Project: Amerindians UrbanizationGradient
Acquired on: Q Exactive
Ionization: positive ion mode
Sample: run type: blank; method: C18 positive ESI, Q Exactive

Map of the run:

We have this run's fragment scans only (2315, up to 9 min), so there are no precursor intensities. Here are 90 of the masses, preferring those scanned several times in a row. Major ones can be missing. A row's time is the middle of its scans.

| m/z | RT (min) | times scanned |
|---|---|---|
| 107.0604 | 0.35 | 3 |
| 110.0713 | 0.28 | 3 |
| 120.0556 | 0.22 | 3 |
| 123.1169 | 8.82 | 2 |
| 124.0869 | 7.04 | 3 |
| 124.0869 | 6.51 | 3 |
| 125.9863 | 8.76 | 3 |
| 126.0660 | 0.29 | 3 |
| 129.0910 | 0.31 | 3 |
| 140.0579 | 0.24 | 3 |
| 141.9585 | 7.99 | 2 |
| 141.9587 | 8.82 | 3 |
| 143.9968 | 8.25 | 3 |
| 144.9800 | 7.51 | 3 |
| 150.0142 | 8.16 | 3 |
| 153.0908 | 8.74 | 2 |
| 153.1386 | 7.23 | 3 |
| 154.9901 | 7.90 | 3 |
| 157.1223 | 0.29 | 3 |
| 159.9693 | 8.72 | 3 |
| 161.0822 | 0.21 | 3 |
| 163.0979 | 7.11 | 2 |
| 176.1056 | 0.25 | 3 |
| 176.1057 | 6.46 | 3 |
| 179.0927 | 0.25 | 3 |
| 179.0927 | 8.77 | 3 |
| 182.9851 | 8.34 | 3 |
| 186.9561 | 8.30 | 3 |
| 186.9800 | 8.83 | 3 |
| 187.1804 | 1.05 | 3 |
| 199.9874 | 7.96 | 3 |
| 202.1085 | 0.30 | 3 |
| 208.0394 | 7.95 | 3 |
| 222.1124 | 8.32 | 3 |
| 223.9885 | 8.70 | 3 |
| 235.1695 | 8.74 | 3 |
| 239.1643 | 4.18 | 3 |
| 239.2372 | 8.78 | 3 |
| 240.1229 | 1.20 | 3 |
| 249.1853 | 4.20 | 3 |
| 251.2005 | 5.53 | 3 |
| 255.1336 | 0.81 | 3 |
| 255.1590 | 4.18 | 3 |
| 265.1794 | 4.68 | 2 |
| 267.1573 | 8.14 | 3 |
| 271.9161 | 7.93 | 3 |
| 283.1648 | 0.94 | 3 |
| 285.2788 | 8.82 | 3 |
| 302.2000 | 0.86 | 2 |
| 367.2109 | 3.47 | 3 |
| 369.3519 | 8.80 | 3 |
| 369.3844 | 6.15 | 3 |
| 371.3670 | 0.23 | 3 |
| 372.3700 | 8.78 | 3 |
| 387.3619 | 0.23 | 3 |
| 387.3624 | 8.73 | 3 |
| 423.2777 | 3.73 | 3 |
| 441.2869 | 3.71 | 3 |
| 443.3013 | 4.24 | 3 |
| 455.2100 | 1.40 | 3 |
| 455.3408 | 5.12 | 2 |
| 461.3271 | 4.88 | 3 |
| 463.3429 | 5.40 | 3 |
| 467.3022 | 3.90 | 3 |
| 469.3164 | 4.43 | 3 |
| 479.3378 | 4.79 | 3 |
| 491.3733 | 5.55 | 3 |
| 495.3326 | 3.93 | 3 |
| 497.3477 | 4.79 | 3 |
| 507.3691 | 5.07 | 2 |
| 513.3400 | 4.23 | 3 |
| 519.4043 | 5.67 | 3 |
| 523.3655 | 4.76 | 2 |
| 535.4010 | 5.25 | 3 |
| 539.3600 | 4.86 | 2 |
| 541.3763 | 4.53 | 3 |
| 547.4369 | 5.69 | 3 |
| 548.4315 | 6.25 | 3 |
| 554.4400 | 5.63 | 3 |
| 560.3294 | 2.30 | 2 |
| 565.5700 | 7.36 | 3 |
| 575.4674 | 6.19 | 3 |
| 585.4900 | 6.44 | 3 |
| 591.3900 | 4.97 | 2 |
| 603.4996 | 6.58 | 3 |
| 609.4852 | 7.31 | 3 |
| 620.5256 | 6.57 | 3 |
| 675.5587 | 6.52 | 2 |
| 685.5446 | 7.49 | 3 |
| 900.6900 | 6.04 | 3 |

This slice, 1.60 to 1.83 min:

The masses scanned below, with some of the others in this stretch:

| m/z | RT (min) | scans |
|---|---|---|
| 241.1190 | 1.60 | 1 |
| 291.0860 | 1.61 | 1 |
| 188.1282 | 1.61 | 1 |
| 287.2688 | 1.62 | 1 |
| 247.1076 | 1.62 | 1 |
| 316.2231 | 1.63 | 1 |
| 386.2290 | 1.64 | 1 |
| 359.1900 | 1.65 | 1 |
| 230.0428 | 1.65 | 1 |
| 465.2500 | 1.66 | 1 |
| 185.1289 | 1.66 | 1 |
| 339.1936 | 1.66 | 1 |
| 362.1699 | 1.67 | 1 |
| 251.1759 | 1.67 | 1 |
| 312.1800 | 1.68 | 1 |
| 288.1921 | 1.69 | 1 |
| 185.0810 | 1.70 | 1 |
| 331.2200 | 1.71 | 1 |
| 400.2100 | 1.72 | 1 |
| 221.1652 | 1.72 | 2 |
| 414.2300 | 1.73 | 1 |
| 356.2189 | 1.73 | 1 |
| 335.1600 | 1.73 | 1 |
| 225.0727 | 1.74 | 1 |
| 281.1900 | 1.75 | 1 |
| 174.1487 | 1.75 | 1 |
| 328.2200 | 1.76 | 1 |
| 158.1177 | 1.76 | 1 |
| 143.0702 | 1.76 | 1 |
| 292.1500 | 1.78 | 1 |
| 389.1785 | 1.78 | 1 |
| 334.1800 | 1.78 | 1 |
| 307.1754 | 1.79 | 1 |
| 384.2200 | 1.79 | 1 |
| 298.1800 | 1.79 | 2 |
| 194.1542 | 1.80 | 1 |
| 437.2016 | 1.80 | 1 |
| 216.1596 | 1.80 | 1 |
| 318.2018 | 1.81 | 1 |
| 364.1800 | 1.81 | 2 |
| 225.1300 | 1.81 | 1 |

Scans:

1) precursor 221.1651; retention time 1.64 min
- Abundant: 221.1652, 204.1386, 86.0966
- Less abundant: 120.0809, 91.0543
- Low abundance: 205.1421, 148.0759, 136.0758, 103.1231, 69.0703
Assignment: Likely formula C13H20N2O ([M+H]+, ion C13H21N2O+). (p = 0.99). Class: Benzene and substituted derivatives.
Peaks: 86.0966: C5H12N+ | 91.0543: C7H7+ | 103.1231: C5H15N2+ | 120.0809: C8H10N+ | 204.1386: C13H18NO+ (loss of NH3) | 221.1652: precursor
Candidates for C13H20N2O [M+H]+, with the chance of each: N-(5-aminopentyl)-2-phenylacetamide, NCCCCCNC(=O)Cc1ccccc1 (in silico) (23%) | not listed (77%)

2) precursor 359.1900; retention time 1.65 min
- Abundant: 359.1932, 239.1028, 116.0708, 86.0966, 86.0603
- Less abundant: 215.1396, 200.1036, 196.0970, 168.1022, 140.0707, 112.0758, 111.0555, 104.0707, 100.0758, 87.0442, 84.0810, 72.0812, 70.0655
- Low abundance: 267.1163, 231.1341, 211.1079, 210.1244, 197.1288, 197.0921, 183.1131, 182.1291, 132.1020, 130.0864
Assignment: By mass alone: 116.0708 C5H10NO2+, 111.0555 C5H7N2O+, 104.0707 C4H10NO2+, 87.0442 C4H7O2+, 86.0966 C5H12N+, 86.0603 C4H8NO+, 84.0810 C5H10N+, 72.0812 C4H10N+, 70.0655 C4H8N+. No confident formula. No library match.

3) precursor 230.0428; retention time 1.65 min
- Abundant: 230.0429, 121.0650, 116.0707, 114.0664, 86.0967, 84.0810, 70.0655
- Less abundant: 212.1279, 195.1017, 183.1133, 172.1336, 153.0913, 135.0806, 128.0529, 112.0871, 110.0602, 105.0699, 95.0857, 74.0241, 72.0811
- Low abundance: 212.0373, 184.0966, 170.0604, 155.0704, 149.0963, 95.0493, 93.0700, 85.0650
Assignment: By mass alone: 116.0707 C5H10NO2+, 105.0699 C8H9+, 74.0241 C2H4NO2+, 72.0811 C4H10N+, 70.0655 C4H8N+. No confident formula. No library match.

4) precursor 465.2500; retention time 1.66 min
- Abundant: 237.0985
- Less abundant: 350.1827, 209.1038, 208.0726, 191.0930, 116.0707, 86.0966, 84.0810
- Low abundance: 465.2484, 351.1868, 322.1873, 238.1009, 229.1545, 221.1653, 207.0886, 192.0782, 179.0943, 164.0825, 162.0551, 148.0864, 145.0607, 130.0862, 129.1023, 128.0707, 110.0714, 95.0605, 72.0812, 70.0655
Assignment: By mass alone: 116.0707 C5H10NO2+, 86.0966 C5H12N+, 84.0810 C5H10N+, 70.0655 C4H8N+. No confident formula. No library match.

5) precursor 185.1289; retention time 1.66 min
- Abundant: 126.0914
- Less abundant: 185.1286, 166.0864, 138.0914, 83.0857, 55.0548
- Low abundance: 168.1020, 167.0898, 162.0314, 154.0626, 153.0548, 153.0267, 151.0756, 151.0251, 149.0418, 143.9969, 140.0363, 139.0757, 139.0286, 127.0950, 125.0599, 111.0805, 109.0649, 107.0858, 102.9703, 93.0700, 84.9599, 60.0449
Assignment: Likely formula C9H16N2O2 ([M+H]+, ion C9H17N2O2+). A better scan would help confirm this. (p = 0.71).
Peaks: 55.0548: C4H7+ | 83.0857: C6H11+ | 125.0599: C7H9O2+ (loss of C2H8N2) | 126.0914: C7H12NO+ (loss of C2H5NO) | 138.0914: C8H12NO+ (loss of CH5NO) | 139.0757: C8H11O2+ (loss of CH6N2) | 168.1020: C9H14NO2+ (loss of NH3) | 185.1286: precursor

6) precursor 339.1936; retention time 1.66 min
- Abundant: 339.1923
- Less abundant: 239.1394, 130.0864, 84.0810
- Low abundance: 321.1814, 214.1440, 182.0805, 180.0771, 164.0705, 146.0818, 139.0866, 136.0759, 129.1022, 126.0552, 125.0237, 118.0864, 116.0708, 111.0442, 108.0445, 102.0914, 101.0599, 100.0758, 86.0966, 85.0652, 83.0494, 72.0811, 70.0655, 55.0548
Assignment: Tentative formulas, best first: C17H27N2O5+ 0.53. The first would be C17H26N2O5 as [M+H]+. Assuming C17H27N2O5+: assigned product ions: 321.1814 C17H25N2O4+, 239.1394 C12H19N2O3+, 214.1440 C11H20NO3+, 182.0805 C9H12NO3+, 164.0705 C9H10NO2+, 146.0818 C6H12NO3+, 139.0866 C7H11N2O+, 136.0759 C8H10NO+, 130.0864 C6H12NO2+, 129.1022 C6H13N2O+, 126.0552 C6H8NO2+, 125.0237 C6H5O3+, 118.0864 C5H12NO2+, 116.0708 C5H10NO2+, 111.0442 C6H7O2+, 108.0445 C6H6NO+, 102.0914 C5H12NO+, 101.0599 C5H9O2+, 100.0758 C5H10NO+, 86.0966 C5H12N+, 85.0652 C5H9O+, 84.0810 C5H10N+, 83.0494 C5H7O+, 72.0811 C4H10N+, 70.0655 C4H8N+, 55.0548 C4H7+. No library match.

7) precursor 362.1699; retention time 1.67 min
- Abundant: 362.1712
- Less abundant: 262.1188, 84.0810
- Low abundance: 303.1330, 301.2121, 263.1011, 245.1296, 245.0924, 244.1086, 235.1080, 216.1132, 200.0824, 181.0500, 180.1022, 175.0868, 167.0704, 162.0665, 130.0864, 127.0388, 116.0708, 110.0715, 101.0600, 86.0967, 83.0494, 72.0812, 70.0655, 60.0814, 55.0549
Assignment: Ion formula probably C18H24N3O5+. (p = 0.81).
Peaks: 55.0549: C4H7+ | 60.0814: C3H10N+ | 70.0655: C4H8N+ | 72.0812: C4H10N+ | 83.0494: C5H7O+ | 84.0810: C5H10N+ | 86.0967: C5H12N+ | 101.0600: C5H9O2+ | 110.0715: C5H8N3+ | 116.0708: C5H10NO2+ | 127.0388: C6H7O3+ | 130.0864: C6H12NO2+ | 162.0665: C8H8N3O+ | 167.0704: C9H11O3+ | 175.0868: C10H11N2O+ | 180.1022: C10H14NO2+ | 181.0500: C9H9O4+ | 200.0824: C11H10N3O+ | 216.1132: C12H14N3O+ | 235.1080: C12H15N2O3+ | 244.1086: C13H14N3O2+ | 245.0924: C13H13N2O3+ | 245.1296: C14H17N2O2+ | 262.1188: C13H16N3O3+ | 263.1011: C13H15N2O4+ (loss of C5H9NO) | 303.1330: C16H19N2O4+ (loss of C2H5NO) | 362.1712: precursor

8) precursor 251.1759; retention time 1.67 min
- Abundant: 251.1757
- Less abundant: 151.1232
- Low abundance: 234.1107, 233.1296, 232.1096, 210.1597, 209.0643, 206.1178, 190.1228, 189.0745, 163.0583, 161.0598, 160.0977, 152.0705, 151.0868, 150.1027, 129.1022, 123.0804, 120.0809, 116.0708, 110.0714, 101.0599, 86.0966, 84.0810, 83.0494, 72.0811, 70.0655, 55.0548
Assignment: Ion formula probably C14H23N2O2+. (p = 0.55).
Peaks: 55.0548: C4H7+ | 70.0655: C4H8N+ | 72.0811: C4H10N+ | 83.0494: C5H7O+ | 84.0810: C5H10N+ | 86.0966: C5H12N+ | 101.0599: C5H9O2+ | 116.0708: C5H10NO2+ | 120.0809: C8H10N+ | 123.0804: C8H11O+ | 129.1022: C6H13N2O+ | 151.0868: C8H11N2O+ | 151.1232: C9H15N2+ | 152.0705: C8H10NO2+ (loss of C6H13N) | 190.1228: C12H16NO+ (loss of C2H7NO) | 206.1178: C12H16NO2+ (loss of C2H7N) | 251.1757: precursor

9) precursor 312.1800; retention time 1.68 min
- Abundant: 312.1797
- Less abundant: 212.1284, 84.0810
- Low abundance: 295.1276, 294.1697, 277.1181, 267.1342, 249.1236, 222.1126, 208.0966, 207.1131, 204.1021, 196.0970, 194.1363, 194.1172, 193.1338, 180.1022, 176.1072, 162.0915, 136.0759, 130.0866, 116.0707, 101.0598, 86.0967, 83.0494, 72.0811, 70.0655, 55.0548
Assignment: Ion formula probably C16H26NO5+. A better scan would help confirm this. (p = 0.71).
Peaks: 55.0548: C4H7+ | 70.0655: C4H8N+ | 72.0811: C4H10N+ | 83.0494: C5H7O+ | 84.0810: C5H10N+ | 86.0967: C5H12N+ | 101.0598: C5H9O2+ | 116.0707: C5H10NO2+ | 130.0866: C6H12NO2+ | 136.0759: C8H10NO+ | 162.0915: C10H12NO+ | 176.1072: C11H14NO+ | 180.1022: C10H14NO2+ | 194.1172: C11H16NO2+ | 196.0970: C10H14NO3+ | 208.0966: C11H14NO3+ | 212.1284: C11H18NO3+ | 222.1126: C12H16NO3+ (loss of C4H10O2) | 294.1697: C16H24NO4+ (loss of H2O) | 312.1797: precursor

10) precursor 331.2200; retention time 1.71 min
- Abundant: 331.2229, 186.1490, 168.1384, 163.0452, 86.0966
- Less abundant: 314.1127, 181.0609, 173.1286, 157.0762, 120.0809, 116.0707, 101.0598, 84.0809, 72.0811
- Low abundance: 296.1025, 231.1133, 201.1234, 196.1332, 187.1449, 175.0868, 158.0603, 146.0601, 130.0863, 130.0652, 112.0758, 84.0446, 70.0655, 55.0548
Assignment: Likely formula C16H30N2O5 ([M+H]+, ion C16H31N2O5+). (p = 0.90). Class: Carboxylic acids and derivatives.
Peaks: 55.0548: C4H7+ | 70.0655: C4H8N+ | 72.0811: C4H10N+ | 84.0446: C4H6NO+ | 84.0809: C5H10N+ | 86.0966: C5H12N+ | 101.0598: C5H9O2+ | 112.0758: C6H10NO+ | 116.0707: C5H10NO2+ | 120.0809: C8H10N+ | 130.0652: C9H8N+ | 130.0863: C6H12NO2+ | 146.0601: C9H8NO+ | 157.0762: C10H9N2+ | 158.0603: C10H8NO+ | 168.1384: C10H18NO+ | 173.1286: C8H17N2O2+ | 175.0868: C10H11N2O+ | 181.0609: C8H9N2O3+ | 186.1490: C10H20NO2+ | 187.1449: C9H19N2O2+ | 196.1332: C11H18NO2+ | 201.1234: C9H17N2O3+ | 331.2229: precursor

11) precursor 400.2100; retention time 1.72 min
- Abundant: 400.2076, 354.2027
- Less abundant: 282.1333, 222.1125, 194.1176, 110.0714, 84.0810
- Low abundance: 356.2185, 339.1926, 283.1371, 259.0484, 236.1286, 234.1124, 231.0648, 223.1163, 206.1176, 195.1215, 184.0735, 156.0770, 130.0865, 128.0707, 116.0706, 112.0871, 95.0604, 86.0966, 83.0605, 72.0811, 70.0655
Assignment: Likely formula C18H29N3O7 ([M+H]+, ion C18H30N3O7+). (p = 0.73).
Peaks: 70.0655: C4H8N+ | 72.0811: C4H10N+ | 83.0605: C4H7N2+ | 84.0810: C5H10N+ | 86.0966: C5H12N+ | 95.0604: C5H7N2+ | 110.0714: C5H8N3+ | 112.0871: C5H10N3+ | 116.0706: C5H10NO2+ | 128.0707: C6H10NO2+ | 130.0865: C6H12NO2+ | 156.0770: C6H10N3O2+ | 194.1176: C11H16NO2+ | 206.1176: C12H16NO2+ | 222.1125: C12H16NO3+ | 234.1124: C13H16NO3+ | 236.1286: C13H18NO3+ | 282.1333: C14H20NO5+ | 339.1926: C17H27N2O5+ (loss of CH3NO2) | 354.2027: C17H28N3O5+ (loss of CH2O2) | 356.2185: C17H30N3O5+ (loss of CO2) | 400.2076: precursor
Candidates for C18H29N3O7 [M+H]+, with the chance of each: O=C(CCCCCCCC(=O)OCC(O)CO)NC(Cc1cnc[nH]1)C(=O)O (in silico) (12%) | CCC(CO)(CO)COC(=O)CCCCC(=O)NC(Cc1cnc[nH]1)C(=O)O (in silico) (4%) | not listed (84%)

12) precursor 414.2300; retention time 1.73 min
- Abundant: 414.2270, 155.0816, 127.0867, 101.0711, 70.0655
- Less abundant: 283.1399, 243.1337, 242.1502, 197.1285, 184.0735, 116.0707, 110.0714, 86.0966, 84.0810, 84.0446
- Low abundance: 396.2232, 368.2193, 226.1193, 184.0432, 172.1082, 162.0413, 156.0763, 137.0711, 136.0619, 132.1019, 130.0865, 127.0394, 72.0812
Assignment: By mass alone: 156.0763 C6H10N3O2+, 116.0707 C5H10NO2+, 101.0711 C4H9N2O+, 86.0966 C5H12N+, 84.0810 C5H10N+, 84.0446 C4H6NO+, 72.0812 C4H10N+, 70.0655 C4H8N+. No confident formula. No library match.

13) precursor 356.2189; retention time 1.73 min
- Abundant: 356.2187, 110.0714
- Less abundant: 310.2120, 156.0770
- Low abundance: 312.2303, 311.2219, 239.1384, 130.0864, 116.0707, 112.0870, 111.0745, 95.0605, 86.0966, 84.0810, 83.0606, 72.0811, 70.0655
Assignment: Likely formula C17H29N3O5 ([M+H]+, ion C17H30N3O5+). (p = 0.86). Class: Carboxylic acids and derivatives.
Peaks: 70.0655: C4H8N+ | 83.0606: C4H7N2+ | 84.0810: C5H10N+ | 86.0966: C5H12N+ | 95.0605: C5H7N2+ | 110.0714: C5H8N3+ | 112.0870: C5H10N3+ | 116.0707: C5H10NO2+ | 156.0770: C6H10N3O2+ | 310.2120: C16H28N3O3+ (loss of CH2O2) | 356.2187: precursor

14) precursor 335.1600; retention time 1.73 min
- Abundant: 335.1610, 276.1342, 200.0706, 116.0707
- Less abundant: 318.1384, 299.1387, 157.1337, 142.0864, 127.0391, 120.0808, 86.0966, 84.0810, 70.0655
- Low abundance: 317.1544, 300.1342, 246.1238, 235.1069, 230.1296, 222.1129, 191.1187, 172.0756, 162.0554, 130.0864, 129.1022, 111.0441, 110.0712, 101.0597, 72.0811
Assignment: Ion formula probably C17H23N2O5+. (p = 0.72).
Peaks: 70.0655: C4H8N+ | 72.0811: C4H10N+ | 84.0810: C5H10N+ | 86.0966: C5H12N+ | 101.0597: C5H9O2+ | 111.0441: C6H7O2+ | 116.0707: C5H10NO2+ | 120.0808: C8H10N+ | 127.0391: C6H7O3+ | 129.1022: C6H13N2O+ | 130.0864: C6H12NO2+ | 142.0864: C7H12NO2+ | 157.1337: C8H17N2O+ | 162.0554: C9H8NO2+ | 172.0756: C11H10NO+ | 191.1187: C11H15N2O+ | 200.0706: C12H10NO2+ | 222.1129: C12H16NO3+ | 230.1296: C15H18O2+• | 235.1069: C12H15N2O3+ | 246.1238: C15H18O3+• | 276.1342: C16H20O4+• | 299.1387: C17H19N2O3+ (loss of 2 H2O) | 335.1610: precursor

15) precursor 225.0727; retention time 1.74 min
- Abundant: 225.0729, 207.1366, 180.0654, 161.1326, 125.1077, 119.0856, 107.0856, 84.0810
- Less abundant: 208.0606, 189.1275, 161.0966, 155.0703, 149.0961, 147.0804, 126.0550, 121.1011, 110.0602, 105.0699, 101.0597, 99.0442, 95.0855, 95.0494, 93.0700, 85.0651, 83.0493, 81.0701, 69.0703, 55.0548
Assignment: By mass alone: 95.0855 C7H11+, 93.0700 C7H9+, 81.0701 C6H9+, 69.0703 C5H9+, 55.0548 C4H7+. No confident formula. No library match.

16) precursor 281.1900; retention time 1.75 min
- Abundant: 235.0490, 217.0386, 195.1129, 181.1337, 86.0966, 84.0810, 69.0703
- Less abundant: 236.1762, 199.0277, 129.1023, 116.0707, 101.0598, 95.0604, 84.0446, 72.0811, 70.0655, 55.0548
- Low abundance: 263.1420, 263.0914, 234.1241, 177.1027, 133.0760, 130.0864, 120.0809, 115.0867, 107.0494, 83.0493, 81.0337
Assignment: By mass alone: 86.0966 C5H12N+, 72.0811 C4H10N+, 70.0655 C4H8N+, 69.0703 C5H9+, 55.0548 C4H7+. No confident formula. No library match.

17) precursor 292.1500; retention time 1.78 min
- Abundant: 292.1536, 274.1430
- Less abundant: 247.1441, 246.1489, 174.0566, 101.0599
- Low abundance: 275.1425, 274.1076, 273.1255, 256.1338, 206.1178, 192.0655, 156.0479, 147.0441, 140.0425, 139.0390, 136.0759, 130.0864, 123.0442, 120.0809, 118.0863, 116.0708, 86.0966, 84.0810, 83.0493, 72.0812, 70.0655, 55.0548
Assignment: By mass alone: 120.0809 C8H10N+, 118.0863 C5H12NO2+, 86.0966 C5H12N+, 84.0810 C5H10N+, 72.0812 C4H10N+, 70.0655 C4H8N+, 55.0548 C4H7+. No confident formula. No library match.

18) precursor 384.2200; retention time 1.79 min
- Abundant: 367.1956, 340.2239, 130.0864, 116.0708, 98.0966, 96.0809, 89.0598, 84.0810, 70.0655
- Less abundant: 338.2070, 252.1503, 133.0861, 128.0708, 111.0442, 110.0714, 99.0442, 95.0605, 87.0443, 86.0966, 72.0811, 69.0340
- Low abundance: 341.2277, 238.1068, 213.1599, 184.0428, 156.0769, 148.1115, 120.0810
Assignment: Mass differences fit NH3 to 367.1956. By mass alone: 148.1115 C10H14N+, 120.0810 C8H10N+, 116.0708 C5H10NO2+, 98.0966 C6H12N+, 96.0809 C6H10N+, 95.0605 C5H7N2+, 89.0598 C4H9O2+, 87.0443 C4H7O2+, 86.0966 C5H12N+, 84.0810 C5H10N+, 72.0811 C4H10N+, 70.0655 C4H8N+, 69.0340 C4H5O+. No confident formula. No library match.

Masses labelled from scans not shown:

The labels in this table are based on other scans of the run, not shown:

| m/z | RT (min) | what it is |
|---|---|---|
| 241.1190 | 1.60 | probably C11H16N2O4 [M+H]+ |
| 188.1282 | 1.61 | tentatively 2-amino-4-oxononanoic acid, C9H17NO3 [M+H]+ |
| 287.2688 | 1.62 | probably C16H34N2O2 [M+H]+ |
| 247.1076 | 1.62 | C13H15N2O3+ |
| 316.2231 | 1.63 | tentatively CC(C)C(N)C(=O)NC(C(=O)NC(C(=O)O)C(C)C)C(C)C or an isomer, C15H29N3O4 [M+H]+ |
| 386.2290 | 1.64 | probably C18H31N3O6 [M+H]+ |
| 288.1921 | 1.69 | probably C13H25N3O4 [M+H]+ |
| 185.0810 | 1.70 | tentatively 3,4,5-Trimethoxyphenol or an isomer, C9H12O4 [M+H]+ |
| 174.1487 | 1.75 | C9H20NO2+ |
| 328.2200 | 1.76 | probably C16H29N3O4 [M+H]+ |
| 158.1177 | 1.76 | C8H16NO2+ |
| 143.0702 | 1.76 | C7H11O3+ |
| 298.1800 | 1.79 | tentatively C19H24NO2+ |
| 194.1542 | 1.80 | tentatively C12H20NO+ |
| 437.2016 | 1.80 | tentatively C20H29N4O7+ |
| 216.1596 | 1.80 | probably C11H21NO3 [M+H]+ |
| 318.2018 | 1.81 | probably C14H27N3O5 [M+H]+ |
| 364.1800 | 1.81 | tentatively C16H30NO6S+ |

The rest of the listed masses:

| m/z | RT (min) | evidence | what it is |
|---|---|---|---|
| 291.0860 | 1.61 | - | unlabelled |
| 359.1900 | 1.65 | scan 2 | unlabelled |
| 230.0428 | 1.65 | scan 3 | unlabelled |
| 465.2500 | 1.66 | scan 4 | unlabelled |
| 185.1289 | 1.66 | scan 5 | probably C9H16N2O2 [M+H]+ |
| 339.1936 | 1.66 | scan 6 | unlabelled |
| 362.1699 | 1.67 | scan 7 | tentatively C18H24N3O5+ |
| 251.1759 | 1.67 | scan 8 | tentatively C14H23N2O2+ |
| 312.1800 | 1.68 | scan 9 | tentatively C16H26NO5+ |
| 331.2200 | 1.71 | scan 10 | probably C16H30N2O5 [M+H]+ |
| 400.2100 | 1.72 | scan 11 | probably C18H29N3O7 [M+H]+ |
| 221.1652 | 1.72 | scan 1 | probably C13H20N2O [M+H]+ |
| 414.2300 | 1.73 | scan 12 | unlabelled |
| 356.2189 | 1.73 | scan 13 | probably C17H29N3O5 [M+H]+ |
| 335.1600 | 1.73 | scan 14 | tentatively C17H23N2O5+ |
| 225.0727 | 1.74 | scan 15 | unlabelled |
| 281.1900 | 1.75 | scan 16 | unlabelled |
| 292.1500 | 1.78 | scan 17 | unlabelled |
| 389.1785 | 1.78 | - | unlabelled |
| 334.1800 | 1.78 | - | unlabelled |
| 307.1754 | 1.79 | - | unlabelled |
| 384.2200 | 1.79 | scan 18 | unlabelled |
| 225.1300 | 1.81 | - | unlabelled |